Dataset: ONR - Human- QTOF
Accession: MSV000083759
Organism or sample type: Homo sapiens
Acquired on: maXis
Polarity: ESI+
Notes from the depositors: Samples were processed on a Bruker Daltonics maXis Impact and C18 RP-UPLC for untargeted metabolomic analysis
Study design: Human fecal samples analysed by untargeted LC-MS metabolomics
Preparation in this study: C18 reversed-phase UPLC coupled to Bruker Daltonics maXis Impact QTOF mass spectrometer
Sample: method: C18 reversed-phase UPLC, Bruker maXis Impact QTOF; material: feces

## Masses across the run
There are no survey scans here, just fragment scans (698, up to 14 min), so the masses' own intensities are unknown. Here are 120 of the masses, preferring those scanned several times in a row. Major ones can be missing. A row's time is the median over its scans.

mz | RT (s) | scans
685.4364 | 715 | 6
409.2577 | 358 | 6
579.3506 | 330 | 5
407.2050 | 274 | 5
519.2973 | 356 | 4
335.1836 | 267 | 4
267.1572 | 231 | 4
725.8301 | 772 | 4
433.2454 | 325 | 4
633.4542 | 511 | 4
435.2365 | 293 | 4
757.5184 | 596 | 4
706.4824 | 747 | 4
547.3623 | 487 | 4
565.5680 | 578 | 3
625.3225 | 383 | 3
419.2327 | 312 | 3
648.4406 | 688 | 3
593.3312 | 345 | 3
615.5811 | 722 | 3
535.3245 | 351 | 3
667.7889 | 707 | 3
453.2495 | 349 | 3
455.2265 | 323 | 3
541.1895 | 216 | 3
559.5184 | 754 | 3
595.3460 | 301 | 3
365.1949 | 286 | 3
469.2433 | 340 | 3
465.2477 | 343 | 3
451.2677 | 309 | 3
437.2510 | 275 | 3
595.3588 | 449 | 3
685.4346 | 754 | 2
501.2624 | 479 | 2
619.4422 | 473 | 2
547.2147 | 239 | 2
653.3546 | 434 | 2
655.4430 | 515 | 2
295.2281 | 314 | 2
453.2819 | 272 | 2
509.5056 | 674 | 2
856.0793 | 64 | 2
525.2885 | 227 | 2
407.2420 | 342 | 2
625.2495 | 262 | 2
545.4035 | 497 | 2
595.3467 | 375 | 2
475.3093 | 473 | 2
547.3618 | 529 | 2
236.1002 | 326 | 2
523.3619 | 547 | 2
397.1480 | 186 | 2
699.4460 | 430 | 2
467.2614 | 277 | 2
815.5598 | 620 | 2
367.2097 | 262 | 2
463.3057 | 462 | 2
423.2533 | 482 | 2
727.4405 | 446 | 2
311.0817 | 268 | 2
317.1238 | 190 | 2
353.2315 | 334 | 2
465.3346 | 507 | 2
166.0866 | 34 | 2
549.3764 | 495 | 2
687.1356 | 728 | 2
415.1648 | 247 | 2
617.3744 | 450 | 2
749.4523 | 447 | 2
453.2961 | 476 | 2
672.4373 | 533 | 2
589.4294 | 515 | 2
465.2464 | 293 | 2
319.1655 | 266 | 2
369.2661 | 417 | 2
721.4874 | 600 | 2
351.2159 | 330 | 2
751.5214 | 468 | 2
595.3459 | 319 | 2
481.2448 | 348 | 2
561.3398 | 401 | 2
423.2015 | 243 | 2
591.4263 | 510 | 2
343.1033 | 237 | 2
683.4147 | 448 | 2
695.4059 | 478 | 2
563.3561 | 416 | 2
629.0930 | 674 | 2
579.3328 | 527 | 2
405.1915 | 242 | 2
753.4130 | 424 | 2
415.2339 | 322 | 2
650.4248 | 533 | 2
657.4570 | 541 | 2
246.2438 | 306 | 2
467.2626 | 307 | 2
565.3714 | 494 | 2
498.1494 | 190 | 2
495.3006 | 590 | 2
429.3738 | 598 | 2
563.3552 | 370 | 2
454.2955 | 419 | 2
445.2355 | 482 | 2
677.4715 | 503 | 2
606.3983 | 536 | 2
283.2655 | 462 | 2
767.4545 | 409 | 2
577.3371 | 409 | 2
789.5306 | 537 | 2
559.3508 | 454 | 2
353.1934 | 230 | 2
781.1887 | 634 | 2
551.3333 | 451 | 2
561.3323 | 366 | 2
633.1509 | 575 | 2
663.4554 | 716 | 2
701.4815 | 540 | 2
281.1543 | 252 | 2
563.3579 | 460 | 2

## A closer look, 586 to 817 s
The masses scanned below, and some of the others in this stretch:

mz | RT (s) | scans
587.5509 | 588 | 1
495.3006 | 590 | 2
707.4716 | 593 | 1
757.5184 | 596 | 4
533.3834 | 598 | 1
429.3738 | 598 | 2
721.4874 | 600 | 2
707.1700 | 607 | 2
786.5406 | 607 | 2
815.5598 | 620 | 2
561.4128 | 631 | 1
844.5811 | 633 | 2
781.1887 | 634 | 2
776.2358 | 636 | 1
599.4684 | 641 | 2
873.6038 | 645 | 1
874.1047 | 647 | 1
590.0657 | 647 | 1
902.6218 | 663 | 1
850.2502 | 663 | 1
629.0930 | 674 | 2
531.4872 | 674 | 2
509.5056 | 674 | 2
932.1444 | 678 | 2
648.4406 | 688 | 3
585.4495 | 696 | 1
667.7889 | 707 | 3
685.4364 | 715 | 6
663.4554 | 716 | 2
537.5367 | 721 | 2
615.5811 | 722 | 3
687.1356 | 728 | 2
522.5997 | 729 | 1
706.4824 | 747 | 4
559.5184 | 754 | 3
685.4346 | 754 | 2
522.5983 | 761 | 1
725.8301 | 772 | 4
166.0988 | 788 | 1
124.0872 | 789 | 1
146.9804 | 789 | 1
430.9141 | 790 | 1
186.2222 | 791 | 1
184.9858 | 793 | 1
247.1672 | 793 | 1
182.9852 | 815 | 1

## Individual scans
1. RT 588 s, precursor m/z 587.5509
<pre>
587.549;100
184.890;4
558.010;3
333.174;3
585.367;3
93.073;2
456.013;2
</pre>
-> The ion is C36H72N2NaO2+. This ion alone may not settle the call.

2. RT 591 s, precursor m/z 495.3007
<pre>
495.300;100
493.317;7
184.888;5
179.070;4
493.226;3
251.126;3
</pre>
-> The ion is C29H45NaO3P+. This ion alone may not settle the call.

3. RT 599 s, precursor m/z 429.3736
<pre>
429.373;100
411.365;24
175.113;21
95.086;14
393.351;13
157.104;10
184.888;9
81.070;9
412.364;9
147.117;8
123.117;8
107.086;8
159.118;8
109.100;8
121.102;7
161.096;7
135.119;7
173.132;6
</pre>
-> [M+H]+ of C29H48O2; a weak lead is CCC(CCC(C)C1CCC2C3C(=O)C=C4CC(O)CCC4(C)C3CCC12C)C(C)C or something close to it. (p = 0.50). Class: Steroids and steroid derivatives.
Peak assignments:
m/z 429.373 precursor
m/z 411.365 C29H47O+ (H2O lost)
m/z 393.351 C29H45+ (2 H2O lost)
m/z 175.113 C12H15O+
m/z 161.096 C11H13O+
m/z 159.118 C12H15+
m/z 147.117 C11H15+
m/z 123.117 C9H15+
m/z 121.102 C9H13+
m/z 107.086 C8H11+
m/z 95.086 C7H11+
m/z 81.070 C6H9+
Possible structures for C29H48O2 [M+H]+ (probability):
CCC(CCC(C)C1CCC2C3C(=O)C=C4CC(O)CCC4(C)C3CCC12C)C(C)C: 0.24
6alpha-hydroxystigmast-4-en-3-one, CCC(CCC(C)C1CCC2C3CC(O)C4=CC(=O)CCC4(C)C3CCC12C)C(C)C: 0.10
CCC(CCC(C)C1CCC2C3C(C=O)=C4CC(O)CCC4(C)C3CCC12C)C(C)C: 0.05
other: 0.61

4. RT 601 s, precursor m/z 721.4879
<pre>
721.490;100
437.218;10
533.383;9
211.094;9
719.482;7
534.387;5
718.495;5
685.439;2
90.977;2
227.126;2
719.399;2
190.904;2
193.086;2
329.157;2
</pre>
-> Tentative composition C39H70NaO10+.
Peak assignments:
m/z 721.490 precursor
m/z 437.218 C21H34NaO8+
m/z 227.126 C10H20NaO4+
m/z 211.094 C9H16NaO4+

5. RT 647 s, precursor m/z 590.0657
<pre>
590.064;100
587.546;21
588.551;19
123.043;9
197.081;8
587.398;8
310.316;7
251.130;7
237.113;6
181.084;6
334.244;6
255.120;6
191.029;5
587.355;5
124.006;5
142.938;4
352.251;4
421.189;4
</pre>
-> Likely inorganic or metal-containing ion. This scan alone may not settle the call. (p = 0.76)

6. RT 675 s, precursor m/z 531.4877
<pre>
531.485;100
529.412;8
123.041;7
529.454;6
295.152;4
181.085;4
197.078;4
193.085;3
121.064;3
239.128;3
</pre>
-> The ion is C32H64N2NaO2+. This ion alone may not settle the call.

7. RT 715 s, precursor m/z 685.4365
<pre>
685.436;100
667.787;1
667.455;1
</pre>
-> The ion is C42H63NaO4P+. This ion alone may not settle the call.

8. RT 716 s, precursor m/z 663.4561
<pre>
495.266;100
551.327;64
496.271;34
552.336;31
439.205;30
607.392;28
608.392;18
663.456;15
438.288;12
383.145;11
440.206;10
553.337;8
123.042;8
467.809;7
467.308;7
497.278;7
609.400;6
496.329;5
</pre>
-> [M+H]+, C42H63O4P, CC(C)(C)c1ccc(OP(=O)(Oc2ccc(C(C)(C)C)cc2C(C)(C)C)Oc2ccc(C(C)(C)C)cc2C(C)(C)C)c(C(C)(C)C)c1, Tris(2,4-di-tert-butylphenyl)phosphate [level 2]. Belongs to Organic phosphoric acids and derivatives.
Peak assignments:
m/z 663.456 precursor
m/z 607.392 C38H56O4P+ (C4H8 lost)
m/z 552.336 C34H49O4P+•
m/z 495.266 C30H40O4P+ (C12H24 lost)
m/z 439.205 C26H32O4P+

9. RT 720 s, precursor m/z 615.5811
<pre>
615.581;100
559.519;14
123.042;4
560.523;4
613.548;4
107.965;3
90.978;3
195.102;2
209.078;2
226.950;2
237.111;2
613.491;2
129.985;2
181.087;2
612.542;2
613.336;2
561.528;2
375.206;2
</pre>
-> Likely inorganic or metal-containing ion. This scan alone may not settle the call. (p = 0.78)

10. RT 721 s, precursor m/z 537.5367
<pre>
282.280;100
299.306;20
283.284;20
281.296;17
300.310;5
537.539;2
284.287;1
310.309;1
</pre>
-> [M+H]+ of C34H68N2O2; a weak lead is N-[2-(hexadecanoylamino)ethyl]hexadecanamide, CCCCCCCCCCCCCCCC(=O)NCCNC(=O)CCCCCCCCCCCCCCC or something close to it. (p = 0.68). Class: Fatty Acyls.
Peak assignments:
m/z 537.539 precursor
m/z 299.306 C18H39N2O+
m/z 282.280 C18H36NO+
m/z 281.296 C18H37N2+

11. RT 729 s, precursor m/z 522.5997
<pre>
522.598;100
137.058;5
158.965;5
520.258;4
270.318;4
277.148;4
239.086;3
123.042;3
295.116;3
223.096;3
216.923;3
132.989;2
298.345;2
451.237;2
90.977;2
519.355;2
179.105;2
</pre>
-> Tentative composition C36H76N+.

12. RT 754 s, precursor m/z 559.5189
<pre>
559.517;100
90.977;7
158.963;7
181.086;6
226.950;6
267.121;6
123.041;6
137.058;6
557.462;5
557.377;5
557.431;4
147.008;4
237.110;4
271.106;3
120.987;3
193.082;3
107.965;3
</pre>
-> Likely inorganic or metal-containing ion. This scan alone may not settle the call. (p = 0.70)

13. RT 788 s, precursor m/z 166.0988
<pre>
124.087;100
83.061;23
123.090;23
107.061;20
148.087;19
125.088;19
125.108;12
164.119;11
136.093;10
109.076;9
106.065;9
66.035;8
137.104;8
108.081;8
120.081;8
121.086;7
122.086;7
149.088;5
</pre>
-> Ion C8H12N3O+, likely [M+H]+ of C8H11N3O; structure open. (p = 0.85).
Peak assignments:
m/z 148.087 C8H10N3+ (H2O lost)
m/z 124.087 C6H10N3+ (C2H2O lost)
m/z 109.076 C6H9N2+ (C2H3NO lost)
m/z 108.081 C7H10N+ (CH2N2O lost)
m/z 107.061 C6H7N2+ (C2H5NO lost)
m/z 106.065 C7H8N+ (CH4N2O lost)
m/z 83.061 C4H7N2+ (C4H5NO lost)
m/z 66.035 C4H4N+ (C4H8N2O lost)

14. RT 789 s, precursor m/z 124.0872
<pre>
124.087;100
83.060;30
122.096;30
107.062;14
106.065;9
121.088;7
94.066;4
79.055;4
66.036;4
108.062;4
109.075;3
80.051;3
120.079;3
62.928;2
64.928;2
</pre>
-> The ion is C6H10N3+.

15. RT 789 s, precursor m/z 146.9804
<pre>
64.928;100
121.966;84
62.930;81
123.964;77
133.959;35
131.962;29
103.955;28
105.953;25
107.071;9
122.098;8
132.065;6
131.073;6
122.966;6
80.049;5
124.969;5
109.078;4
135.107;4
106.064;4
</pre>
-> Likely inorganic or metal-containing ion. (p = 0.80)

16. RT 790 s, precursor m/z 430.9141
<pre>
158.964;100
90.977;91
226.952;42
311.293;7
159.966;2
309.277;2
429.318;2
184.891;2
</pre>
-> Likely salt cluster ion. (p = 0.80)

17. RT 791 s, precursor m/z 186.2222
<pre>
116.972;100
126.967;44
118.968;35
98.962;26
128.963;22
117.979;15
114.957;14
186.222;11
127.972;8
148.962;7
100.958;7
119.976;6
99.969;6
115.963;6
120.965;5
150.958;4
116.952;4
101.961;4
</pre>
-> Tentative composition C12H28N+. This spectrum alone may not be enough to confirm it. Some main peaks are unassigned, so the spectrum may be mixed.

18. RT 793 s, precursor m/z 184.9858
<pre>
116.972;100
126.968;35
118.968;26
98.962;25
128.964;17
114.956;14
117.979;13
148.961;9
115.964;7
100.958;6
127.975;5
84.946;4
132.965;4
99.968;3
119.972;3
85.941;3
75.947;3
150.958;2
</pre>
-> Likely inorganic or metal-containing ion. (p = 0.80)

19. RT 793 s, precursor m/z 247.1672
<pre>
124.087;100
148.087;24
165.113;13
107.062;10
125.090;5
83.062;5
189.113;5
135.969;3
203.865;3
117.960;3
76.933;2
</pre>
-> Tentative composition C12H19N6+. (p = 0.74).
Peak assignments:
m/z 165.113 C8H13N4+ (C4H6N2 lost)
m/z 148.087 C8H10N3+ (C4H9N3 lost)
m/z 124.087 C6H10N3+ (C6H9N3 lost)
m/z 107.062 C6H7N2+ (C6H12N4 lost)

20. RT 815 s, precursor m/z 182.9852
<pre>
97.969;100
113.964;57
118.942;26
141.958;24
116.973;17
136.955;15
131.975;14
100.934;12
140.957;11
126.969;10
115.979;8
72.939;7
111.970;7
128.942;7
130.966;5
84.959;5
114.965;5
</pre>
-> Likely inorganic or metal-containing ion. (p = 0.80)

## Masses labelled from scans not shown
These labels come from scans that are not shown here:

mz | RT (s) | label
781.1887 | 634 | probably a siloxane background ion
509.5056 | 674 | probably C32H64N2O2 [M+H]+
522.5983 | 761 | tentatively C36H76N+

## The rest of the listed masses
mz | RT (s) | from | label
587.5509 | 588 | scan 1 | probably C36H72N2NaO2+
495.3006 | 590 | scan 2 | probably C29H45NaO3P+
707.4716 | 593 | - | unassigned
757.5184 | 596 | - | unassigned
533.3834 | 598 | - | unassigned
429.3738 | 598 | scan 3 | tentatively CCC(CCC(C)C1CCC2C3C(=O)C=C4CC(O)CCC4(C)C3CCC12C)C(C)C or an isomer, C29H48O2 [M+H]+
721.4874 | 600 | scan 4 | tentatively C39H70NaO10+
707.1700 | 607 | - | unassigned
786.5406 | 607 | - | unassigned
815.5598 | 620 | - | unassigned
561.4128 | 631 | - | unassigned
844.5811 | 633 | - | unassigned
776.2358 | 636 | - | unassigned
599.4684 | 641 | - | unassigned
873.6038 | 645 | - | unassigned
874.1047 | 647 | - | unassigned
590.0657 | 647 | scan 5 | probably an inorganic or metal-containing ion
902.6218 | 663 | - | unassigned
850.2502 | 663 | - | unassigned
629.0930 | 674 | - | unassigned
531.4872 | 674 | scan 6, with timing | probably [M+Na]+ of the molecule that gives 509.5056 (C32H64N2O2)
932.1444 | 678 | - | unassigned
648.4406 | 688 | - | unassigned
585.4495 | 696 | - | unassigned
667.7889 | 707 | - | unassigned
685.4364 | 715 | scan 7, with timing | probably [M+Na]+ of the molecule that gives 663.4554 (putatively Tris(2,4-di-tert-butylphenyl)phosphate), usually a lab contaminant
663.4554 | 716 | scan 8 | putatively Tris(2,4-di-tert-butylphenyl)phosphate, C42H63O4P [M+H]+, usually a lab contaminant
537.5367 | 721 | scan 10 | tentatively N-[2-(hexadecanoylamino)ethyl]hexadecanamide or an isomer, C34H68N2O2 [M+H]+, usually a lab contaminant
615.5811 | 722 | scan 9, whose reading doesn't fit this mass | unassigned
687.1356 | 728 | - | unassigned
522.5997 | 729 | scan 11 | tentatively C36H76N+
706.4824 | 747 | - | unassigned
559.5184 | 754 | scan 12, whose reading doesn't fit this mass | unassigned
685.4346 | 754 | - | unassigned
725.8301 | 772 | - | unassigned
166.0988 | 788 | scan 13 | probably C8H11N3O [M+H]+
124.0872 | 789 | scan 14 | probably C6H10N3+
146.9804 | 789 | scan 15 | probably an inorganic or metal-containing ion
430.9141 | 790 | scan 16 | probably a salt cluster ion
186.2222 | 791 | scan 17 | tentatively C12H28N+ (the spectrum may be mixed)
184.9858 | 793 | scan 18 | probably an inorganic or metal-containing ion
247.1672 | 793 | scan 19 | tentatively C12H19N6+
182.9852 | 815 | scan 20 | probably an inorganic or metal-containing ion

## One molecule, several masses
- At 674 s, 2 masses probably come from one molecule, C32H64N2O2: 509.5056 [M+H]+ and 531.4872 [M+Na]+.
- At 716 s, 2 masses probably come from one molecule, putatively Tris(2,4-di-tert-butylphenyl)phosphate (C42H63O4P), usually a lab contaminant: 663.4554 [M+H]+ and 685.4364 [M+Na]+.